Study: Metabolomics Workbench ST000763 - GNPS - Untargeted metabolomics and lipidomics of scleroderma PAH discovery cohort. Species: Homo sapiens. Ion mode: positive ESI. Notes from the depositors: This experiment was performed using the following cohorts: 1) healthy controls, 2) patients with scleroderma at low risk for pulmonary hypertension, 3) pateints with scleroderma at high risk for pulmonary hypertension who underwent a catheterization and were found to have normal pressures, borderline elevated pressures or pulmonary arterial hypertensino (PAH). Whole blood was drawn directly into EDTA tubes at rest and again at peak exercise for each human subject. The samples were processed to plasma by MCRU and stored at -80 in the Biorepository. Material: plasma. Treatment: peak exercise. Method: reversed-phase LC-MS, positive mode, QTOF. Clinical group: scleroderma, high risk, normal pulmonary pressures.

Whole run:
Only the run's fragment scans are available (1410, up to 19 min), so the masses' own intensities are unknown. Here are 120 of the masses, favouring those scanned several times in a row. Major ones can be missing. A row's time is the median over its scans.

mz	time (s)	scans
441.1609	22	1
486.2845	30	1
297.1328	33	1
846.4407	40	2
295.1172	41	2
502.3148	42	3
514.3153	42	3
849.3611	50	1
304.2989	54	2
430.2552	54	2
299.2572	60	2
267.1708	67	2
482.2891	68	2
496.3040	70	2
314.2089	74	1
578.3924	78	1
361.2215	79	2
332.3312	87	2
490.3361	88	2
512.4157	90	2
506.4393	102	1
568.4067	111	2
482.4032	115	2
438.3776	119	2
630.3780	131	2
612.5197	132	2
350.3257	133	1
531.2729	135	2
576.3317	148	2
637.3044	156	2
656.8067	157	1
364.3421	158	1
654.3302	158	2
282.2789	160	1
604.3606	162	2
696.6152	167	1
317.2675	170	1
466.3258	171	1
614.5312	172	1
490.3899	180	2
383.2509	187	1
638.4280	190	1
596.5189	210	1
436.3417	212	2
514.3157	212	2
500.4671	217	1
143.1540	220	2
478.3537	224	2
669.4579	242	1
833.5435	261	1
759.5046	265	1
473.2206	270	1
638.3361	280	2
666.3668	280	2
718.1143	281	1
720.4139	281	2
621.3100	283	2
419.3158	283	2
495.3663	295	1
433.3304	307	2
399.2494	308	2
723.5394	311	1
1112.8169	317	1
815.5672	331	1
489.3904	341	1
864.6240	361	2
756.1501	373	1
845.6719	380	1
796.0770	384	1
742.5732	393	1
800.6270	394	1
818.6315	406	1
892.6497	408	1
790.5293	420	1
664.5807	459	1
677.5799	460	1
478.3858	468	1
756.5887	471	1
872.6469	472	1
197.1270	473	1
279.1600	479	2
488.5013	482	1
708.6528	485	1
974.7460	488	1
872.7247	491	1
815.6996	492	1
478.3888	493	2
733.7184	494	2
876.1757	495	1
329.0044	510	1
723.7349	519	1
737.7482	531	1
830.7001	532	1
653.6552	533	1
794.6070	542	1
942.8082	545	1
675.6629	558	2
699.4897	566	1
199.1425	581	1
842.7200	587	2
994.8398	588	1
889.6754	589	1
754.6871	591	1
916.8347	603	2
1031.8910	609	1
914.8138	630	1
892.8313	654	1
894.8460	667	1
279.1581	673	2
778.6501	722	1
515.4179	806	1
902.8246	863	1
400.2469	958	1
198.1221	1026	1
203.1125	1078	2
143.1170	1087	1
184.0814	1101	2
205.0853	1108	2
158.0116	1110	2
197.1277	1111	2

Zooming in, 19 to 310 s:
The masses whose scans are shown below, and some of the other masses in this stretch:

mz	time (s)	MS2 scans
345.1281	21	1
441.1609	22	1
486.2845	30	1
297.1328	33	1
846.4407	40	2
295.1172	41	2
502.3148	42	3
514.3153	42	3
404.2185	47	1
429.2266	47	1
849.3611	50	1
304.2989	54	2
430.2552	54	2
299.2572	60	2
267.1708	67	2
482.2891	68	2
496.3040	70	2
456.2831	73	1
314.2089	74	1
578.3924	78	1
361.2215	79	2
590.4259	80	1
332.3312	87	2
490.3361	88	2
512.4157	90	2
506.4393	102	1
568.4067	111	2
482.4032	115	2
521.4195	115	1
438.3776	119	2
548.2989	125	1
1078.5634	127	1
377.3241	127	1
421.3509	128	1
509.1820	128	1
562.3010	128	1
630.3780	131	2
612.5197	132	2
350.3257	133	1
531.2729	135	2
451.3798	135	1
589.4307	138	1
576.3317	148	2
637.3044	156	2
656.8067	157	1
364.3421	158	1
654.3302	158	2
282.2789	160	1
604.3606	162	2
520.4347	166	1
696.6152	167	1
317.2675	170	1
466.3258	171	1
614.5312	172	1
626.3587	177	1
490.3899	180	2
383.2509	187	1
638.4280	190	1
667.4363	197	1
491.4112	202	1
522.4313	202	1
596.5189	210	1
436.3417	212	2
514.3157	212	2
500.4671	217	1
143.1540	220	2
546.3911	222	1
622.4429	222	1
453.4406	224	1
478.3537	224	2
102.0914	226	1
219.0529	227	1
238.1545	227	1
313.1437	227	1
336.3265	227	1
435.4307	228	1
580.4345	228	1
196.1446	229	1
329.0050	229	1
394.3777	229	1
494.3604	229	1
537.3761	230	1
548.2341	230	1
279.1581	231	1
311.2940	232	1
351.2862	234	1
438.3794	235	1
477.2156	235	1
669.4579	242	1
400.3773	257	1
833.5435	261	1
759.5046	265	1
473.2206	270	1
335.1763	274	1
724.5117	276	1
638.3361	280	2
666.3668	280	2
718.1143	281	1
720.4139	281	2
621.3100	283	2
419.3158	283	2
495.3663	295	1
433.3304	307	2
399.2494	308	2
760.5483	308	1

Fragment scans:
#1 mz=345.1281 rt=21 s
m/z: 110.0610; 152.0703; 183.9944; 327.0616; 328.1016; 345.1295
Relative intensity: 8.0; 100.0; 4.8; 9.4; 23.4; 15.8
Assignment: Acetaminophen glucuronide, CC(=O)Nc1ccc(OC2OC(C(=O)O)C(O)C(O)C2O)cc1 or a close isomer (C14H17NO8, [M+NH4]+). Likely class: Organooxygen compounds.
Fragment ions:
m/z 110.0610 C6H8NO+
m/z 152.0703 C8H10NO2+
m/z 328.1016 C14H18NO8+
m/z 345.1295 C14H21N2O8+ (precursor)

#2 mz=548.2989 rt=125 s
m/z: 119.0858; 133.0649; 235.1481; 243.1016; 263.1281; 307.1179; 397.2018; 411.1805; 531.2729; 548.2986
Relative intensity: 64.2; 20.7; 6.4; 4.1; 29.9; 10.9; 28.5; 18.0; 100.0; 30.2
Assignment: C33H42NO6+; most likely C33H38O6 as [M+NH4]+. No structure assigned.
Fragment ions:
m/z 119.0858 C9H11+
m/z 133.0649 C9H9O+
m/z 235.1481 C18H19+
m/z 243.1016 C15H15O3+
m/z 263.1281 C15H19O4+
m/z 307.1179 C16H19O6+
m/z 397.2018 C24H29O5+
m/z 411.1805 C24H27O6+
m/z 531.2729 C33H39O6+
m/z 548.2986 C33H42NO6+ (precursor)

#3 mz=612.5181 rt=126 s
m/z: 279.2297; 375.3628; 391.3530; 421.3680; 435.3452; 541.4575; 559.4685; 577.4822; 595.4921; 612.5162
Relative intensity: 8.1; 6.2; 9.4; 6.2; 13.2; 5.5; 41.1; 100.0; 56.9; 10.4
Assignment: Tentative composition C36H70NO6+. This ion alone may not settle the call.
Fragment ions:
m/z 375.3628 C26H47O+
m/z 421.3680 C27H49O3+
m/z 577.4822 C36H65O5+
m/z 595.4921 C36H67O6+
m/z 612.5162 C36H70NO6+ (precursor)

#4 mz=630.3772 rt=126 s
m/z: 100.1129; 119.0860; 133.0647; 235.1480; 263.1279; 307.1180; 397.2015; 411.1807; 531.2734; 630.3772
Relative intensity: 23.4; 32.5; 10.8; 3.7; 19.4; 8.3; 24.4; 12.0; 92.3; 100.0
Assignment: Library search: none. Ranked ion formulas (unconfirmed): C39H52NO6+, score 0.34; C32H57NO9P+, score 0.13. Low-mass fragments fit 119.0860 C9H11+, 100.1129 C6H14N+.

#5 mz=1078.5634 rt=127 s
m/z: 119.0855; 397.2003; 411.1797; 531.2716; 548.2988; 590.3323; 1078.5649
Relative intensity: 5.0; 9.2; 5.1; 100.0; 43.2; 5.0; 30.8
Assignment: Comes out with scan 2, and together they fit one molecule, C33H38O6, as [M+NH4]+ there and [2M+NH4]+ here. That would make the ion C66H80NO12+.

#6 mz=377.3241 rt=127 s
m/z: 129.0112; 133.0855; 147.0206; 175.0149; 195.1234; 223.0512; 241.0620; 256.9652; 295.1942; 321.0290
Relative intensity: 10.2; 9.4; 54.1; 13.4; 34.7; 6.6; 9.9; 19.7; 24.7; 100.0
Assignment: Tentative composition C21H45O5+.

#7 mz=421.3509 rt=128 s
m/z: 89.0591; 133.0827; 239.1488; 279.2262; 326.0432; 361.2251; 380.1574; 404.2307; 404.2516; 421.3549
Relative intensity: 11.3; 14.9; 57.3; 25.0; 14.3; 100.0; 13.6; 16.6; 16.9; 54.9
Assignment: Tentative composition C23H49O6+. A better scan would help confirm this.

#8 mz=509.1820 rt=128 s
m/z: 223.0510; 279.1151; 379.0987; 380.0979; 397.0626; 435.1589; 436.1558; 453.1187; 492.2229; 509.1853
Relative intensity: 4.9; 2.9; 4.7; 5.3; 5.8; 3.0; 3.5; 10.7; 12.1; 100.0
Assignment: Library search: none. No formula scored well.

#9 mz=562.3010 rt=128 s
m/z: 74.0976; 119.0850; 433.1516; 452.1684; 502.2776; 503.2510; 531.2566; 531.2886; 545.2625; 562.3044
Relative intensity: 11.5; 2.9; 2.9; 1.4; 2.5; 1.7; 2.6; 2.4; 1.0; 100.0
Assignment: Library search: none. No formula scored well. Low-mass fragments fit 119.0850 C9H11+.

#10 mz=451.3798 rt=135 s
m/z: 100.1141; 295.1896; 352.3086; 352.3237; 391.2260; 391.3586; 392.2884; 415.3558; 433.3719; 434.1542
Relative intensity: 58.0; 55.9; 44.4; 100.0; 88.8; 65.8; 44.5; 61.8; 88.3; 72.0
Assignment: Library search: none. No formula scored well. Neutral losses: H2O to 433.3719, C2H4O2 to 391.3586.

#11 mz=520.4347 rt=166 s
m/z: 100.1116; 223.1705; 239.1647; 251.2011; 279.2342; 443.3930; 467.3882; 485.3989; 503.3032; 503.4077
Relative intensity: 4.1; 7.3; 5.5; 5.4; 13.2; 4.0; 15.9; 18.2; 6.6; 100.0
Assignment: Ion C32H58NO4+; neutral C32H54O4, RDBE 6; structure open.
Fragment ions:
m/z 223.1705 C14H23O2+
m/z 239.1647 C14H23O3+
m/z 251.2011 C16H27O2+
m/z 467.3882 C32H51O2+
m/z 485.3989 C32H53O3+
m/z 503.4077 C32H55O4+

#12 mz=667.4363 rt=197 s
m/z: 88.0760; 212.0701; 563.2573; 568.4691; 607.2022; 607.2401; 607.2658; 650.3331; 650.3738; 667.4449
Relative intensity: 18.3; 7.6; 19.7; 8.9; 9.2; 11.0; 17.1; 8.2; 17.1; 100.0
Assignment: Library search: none. No formula scored well. Low-mass fragments fit 88.0760 C4H10NO+.

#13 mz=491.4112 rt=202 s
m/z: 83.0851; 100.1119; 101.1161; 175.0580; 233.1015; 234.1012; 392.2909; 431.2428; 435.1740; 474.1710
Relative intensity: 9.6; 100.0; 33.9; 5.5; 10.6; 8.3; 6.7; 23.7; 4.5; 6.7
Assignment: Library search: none. No formula scored well. Low-mass fragments fit 100.1119 C6H14N+, 83.0851 C6H11+.

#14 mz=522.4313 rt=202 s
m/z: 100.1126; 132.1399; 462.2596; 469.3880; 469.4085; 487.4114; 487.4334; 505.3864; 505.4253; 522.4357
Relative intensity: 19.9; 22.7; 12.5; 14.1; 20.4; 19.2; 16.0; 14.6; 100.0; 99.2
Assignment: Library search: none. No formula scored well. Low-mass fragments fit 100.1126 C6H14N+.

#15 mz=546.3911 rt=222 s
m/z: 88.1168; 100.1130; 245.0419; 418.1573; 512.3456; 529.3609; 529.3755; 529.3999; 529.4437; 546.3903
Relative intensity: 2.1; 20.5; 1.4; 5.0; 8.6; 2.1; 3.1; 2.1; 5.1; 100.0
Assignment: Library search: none. Ranked ion formulas (unconfirmed): C27H58NNaO6P+, score 0.17. Low-mass fragments fit 100.1130 C6H14N+.

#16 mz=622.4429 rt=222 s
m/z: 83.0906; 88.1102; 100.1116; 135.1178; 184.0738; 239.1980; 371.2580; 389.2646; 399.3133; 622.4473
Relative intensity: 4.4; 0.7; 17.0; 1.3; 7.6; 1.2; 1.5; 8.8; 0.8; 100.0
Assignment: The ion is C32H65NO8P+. Likely class: Glycerophospholipids.
Fragment ions:
m/z 100.1116 C6H14N+
m/z 135.1178 C10H15+
m/z 184.0738 C5H15NO4P+
m/z 622.4473 C32H65NO8P+ (precursor)

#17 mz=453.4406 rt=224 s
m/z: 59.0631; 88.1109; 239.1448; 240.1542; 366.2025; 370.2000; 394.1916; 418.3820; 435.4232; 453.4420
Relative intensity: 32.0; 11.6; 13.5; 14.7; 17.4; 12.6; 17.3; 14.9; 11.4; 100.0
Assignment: The ion is C28H57N2O2+. This ion alone may not settle the call.

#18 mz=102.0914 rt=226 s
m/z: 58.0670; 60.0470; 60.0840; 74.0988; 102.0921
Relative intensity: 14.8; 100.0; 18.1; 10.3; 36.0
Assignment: Tentative composition C5H12NO+.

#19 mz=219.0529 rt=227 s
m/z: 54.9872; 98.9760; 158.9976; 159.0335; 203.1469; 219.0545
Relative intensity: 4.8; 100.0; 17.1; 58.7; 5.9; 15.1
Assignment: Likely metal adduct ion.

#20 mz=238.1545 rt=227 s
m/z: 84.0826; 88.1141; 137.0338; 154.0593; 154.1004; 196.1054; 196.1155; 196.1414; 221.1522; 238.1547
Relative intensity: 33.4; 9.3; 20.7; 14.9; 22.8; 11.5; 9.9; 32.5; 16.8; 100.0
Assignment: Tentative composition C12H20N3O2+. This ion alone may not settle the call.

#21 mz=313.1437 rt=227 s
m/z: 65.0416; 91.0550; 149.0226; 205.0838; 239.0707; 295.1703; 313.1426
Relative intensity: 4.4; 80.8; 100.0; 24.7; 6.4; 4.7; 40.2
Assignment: [M+H]+ of C19H20O4; a weak lead is Benzyl butyl phthalate, CCCCOC(=O)c1ccccc1C(=O)OCc1ccccc1 or something close to it. A better scan would help confirm this.
Fragment ions:
m/z 91.0550 C7H7+
m/z 149.0226 C8H5O3+
m/z 239.0707 C15H11O3+
m/z 313.1426 C19H21O4+ (precursor)

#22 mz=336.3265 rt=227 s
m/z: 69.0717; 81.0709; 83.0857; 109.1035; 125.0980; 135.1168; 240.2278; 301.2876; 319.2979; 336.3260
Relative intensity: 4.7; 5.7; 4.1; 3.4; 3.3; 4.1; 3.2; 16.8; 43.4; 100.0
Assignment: The ion is C22H42NO+. A better scan would help confirm this.

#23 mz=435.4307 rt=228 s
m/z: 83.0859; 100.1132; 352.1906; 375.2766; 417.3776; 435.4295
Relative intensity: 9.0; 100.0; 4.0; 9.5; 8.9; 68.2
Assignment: Tentative composition C28H55N2O+. A better scan would help confirm this.

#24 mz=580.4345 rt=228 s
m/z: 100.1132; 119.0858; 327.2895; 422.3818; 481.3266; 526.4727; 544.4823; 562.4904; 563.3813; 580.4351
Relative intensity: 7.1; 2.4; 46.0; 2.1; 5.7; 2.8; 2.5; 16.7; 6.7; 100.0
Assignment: Tentative composition C30H63NO7P+. A better scan would help confirm this.
Fragment ions:
m/z 119.0858 C9H11+
m/z 327.2895 C20H39O3+
m/z 580.4351 C30H63NO7P+ (precursor)

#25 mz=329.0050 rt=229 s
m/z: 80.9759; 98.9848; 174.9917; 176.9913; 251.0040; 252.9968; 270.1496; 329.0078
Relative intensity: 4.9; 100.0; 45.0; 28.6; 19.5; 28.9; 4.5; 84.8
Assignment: Tentative composition C9H19Cl3O4P+. What was isolated is the M+2 isotope of that ion.

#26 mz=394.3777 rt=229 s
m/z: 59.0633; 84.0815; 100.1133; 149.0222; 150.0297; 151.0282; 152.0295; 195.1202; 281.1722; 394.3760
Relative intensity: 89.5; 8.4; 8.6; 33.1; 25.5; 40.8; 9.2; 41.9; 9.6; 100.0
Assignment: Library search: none. No formula scored well. Low-mass fragments fit 150.0297 C6H4N3O2+, 84.0815 C5H10N+.

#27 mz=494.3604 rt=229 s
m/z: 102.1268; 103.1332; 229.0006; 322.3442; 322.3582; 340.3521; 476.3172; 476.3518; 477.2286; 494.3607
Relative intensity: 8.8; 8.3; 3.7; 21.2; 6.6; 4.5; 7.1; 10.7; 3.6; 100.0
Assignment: The ion is C25H53NO6P+. A better scan would help confirm this.

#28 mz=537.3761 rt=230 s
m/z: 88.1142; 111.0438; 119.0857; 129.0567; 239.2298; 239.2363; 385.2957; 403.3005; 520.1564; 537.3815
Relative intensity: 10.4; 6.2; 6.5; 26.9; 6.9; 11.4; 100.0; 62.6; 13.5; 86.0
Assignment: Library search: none. No formula scored well. Low-mass fragments fit 119.0857 C9H11+.

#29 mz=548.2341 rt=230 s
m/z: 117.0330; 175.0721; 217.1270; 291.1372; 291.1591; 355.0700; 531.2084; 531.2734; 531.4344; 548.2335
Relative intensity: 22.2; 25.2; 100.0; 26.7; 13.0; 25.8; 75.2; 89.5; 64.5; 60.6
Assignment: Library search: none. No formula scored well. Neutral losses: NH3 to 531.2084.

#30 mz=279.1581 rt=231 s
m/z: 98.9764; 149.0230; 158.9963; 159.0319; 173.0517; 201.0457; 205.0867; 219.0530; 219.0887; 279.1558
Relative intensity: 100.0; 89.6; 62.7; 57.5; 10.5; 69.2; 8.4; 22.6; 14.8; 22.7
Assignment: Reads as calcium adduct ion (CaC10H27N2O4+).

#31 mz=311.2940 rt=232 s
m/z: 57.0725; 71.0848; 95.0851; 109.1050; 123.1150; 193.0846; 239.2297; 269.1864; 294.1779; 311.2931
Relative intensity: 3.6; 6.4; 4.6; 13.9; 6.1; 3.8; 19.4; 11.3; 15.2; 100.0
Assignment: Tentative composition C20H39O2+.

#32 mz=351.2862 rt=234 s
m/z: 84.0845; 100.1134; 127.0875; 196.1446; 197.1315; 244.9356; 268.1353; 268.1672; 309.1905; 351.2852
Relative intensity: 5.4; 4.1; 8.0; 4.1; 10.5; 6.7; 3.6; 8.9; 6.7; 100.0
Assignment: Tentative composition C20H40NaO3+. This ion alone may not settle the call.

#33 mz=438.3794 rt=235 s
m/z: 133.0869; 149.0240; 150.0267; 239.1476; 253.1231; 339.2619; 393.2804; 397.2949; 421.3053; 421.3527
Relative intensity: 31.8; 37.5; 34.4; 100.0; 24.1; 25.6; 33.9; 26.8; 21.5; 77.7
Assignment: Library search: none. No formula scored well. Neutral losses: NH3 to 421.3527.

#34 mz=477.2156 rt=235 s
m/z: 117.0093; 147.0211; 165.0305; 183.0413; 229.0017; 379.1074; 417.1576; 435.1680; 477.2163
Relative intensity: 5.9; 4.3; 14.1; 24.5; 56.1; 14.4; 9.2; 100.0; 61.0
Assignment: Tentative composition C22H39O7P2+. Likely class: Benzene and substituted derivatives.
Fragment ions:
m/z 147.0211 C5H8O3P+
m/z 165.0305 C5H10O4P+
m/z 229.0017 C5H11O6P2+
m/z 379.1074 C15H25O7P2+
m/z 417.1576 C19H31O6P2+
m/z 435.1680 C19H33O7P2+
m/z 477.2163 C22H39O7P2+ (precursor)

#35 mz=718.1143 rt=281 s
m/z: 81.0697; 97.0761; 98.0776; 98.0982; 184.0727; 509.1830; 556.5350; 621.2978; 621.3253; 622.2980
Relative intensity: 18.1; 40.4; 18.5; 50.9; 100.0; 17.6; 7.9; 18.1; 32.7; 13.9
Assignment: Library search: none. No formula scored well. Low-mass fragments fit 97.0761 C5H9N2+, 81.0697 C6H9+.

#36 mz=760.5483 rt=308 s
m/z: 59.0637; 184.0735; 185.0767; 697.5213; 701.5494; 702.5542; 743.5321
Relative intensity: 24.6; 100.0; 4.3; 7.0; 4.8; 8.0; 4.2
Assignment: C41H79NO9P+; most likely C41H78NO9P as [M+H]+. No structure assigned. Likely class: Glycerophospholipids.
Fragment ions:
m/z 184.0735 C5H15NO4P+
m/z 701.5494 C40H78O7P+

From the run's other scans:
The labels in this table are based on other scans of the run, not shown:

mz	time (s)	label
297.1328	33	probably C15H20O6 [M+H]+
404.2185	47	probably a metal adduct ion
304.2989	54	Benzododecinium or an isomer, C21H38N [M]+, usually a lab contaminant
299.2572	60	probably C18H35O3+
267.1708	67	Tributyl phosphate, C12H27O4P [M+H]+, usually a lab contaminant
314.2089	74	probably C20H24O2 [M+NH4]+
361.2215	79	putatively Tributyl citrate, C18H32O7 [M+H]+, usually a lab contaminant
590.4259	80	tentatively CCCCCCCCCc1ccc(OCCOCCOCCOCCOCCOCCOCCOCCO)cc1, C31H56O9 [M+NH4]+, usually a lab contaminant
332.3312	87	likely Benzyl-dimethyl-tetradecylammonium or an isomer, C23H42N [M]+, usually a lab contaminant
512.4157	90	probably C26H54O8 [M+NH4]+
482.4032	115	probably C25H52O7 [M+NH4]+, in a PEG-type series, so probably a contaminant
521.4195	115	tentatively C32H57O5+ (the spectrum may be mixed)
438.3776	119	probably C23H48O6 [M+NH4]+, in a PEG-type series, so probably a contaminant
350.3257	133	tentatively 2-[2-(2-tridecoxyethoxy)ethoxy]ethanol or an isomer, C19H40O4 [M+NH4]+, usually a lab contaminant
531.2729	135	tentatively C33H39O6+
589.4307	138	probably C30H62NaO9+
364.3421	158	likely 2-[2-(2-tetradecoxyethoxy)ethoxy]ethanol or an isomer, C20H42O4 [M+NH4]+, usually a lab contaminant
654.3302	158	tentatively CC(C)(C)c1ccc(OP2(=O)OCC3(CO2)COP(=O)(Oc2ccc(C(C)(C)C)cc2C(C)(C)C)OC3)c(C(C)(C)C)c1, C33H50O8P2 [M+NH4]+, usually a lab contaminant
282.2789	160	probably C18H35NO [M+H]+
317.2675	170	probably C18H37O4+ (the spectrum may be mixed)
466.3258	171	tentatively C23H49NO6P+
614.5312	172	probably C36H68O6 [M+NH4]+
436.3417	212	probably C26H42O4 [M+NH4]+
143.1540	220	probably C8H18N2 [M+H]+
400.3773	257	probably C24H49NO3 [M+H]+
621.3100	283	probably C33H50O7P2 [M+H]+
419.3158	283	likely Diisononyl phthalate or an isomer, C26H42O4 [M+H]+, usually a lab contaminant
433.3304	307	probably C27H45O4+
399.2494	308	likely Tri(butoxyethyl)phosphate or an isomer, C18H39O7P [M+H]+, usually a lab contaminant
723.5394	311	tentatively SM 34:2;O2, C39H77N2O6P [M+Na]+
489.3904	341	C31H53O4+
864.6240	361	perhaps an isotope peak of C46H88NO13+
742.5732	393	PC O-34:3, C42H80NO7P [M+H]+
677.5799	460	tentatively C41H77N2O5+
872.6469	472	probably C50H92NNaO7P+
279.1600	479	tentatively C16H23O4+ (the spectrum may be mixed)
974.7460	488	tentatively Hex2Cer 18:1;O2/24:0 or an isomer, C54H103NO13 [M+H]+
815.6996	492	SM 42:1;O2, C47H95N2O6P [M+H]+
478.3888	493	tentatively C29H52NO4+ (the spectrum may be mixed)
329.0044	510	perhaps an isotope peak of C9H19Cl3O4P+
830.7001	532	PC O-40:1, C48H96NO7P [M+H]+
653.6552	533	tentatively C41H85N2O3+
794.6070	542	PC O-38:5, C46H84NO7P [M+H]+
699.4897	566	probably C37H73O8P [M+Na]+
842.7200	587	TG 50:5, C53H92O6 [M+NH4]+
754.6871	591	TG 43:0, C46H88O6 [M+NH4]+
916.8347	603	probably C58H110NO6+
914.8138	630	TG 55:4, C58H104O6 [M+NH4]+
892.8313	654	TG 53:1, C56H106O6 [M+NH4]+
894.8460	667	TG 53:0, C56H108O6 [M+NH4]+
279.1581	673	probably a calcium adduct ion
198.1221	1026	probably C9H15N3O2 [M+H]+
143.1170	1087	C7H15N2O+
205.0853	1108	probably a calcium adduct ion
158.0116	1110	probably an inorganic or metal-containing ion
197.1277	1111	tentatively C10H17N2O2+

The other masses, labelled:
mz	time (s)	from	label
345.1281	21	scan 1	Acetaminophen glucuronide or an isomer, C14H17NO8 [M+NH4]+
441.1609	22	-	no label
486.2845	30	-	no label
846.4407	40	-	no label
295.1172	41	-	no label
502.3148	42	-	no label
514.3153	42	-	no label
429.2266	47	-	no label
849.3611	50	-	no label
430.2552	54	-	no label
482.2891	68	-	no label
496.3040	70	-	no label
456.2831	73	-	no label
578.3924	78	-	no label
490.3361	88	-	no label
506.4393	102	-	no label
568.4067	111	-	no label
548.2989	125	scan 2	probably C33H38O6 [M+NH4]+
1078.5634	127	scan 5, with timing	probably [2M+NH4]+ of the molecule that gives 548.2989 (C33H38O6)
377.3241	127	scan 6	tentatively C21H45O5+
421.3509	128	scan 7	tentatively C23H49O6+
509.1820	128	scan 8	no label
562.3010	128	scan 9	no label
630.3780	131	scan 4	no label
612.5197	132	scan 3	tentatively C36H70NO6+
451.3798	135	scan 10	no label
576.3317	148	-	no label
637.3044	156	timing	probably [M+H]+ of the molecule that gives 654.3302 (C33H50O8P2), usually a lab contaminant
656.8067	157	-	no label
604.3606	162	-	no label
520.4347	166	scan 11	C32H58NO4+
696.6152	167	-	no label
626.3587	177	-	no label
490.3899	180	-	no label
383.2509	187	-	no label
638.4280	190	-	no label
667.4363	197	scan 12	no label
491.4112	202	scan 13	no label
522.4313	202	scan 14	no label
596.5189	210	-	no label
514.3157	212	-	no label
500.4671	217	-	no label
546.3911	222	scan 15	no label
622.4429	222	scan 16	C32H65NO8P+
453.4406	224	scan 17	probably C28H57N2O2+
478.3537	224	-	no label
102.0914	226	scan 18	tentatively C5H12NO+
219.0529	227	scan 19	probably a metal adduct ion
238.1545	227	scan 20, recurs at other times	tentatively C12H20N3O2+ (perhaps background, or a peak's tail)
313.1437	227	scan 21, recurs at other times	tentatively Benzyl butyl phthalate or an isomer, C19H20O4 [M+H]+, usually a lab contaminant (perhaps background, or a peak's tail)
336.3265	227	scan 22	probably C22H42NO+
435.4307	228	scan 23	tentatively C28H55N2O+
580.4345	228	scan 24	tentatively C30H63NO7P+
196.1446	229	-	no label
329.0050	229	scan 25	perhaps an isotope peak of C9H19Cl3O4P+
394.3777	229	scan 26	no label
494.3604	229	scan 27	probably C25H53NO6P+
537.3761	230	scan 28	no label
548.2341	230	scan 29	no label
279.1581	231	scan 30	probably a calcium adduct ion
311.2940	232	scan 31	tentatively C20H39O2+
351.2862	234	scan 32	tentatively C20H40NaO3+
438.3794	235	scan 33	no label
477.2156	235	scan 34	tentatively C22H39O7P2+
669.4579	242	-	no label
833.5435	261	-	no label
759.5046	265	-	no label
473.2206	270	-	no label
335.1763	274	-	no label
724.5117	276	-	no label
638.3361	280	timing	probably [M+NH4]+ of the molecule that gives 621.3100 (C33H50O7P2)
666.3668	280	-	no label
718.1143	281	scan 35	no label
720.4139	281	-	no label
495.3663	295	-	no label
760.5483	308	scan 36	probably C41H78NO9P [M+H]+
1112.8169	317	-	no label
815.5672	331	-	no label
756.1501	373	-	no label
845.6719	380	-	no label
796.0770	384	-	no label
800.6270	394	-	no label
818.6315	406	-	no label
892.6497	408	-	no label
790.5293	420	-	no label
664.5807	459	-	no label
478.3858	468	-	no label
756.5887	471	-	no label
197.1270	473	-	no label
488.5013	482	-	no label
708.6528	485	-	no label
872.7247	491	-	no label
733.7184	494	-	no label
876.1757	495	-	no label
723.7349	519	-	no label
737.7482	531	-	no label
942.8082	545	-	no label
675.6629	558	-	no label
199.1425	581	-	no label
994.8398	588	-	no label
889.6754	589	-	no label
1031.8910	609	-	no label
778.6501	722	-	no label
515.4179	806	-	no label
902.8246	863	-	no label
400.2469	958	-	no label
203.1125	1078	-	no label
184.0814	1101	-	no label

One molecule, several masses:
- At 125 s, 2 masses probably come from one molecule, C33H38O6: 548.2989 [M+NH4]+ and 1078.5634 [2M+NH4]+.
- At 158 s, 2 masses probably come from one molecule, tentatively CC(C)(C)c1ccc(OP2(=O)OCC3(CO2)COP(=O)(Oc2ccc(C(C)(C)C)cc2C(C)(C)C)OC3)c(C(C)(C)C)c1 (C33H50O8P2), usually a lab contaminant: 654.3302 [M+NH4]+ and 637.3044 [M+H]+.
- At 283 s, 2 masses probably come from one molecule, C33H50O7P2: 621.3100 [M+H]+ and 638.3361 [M+NH4]+.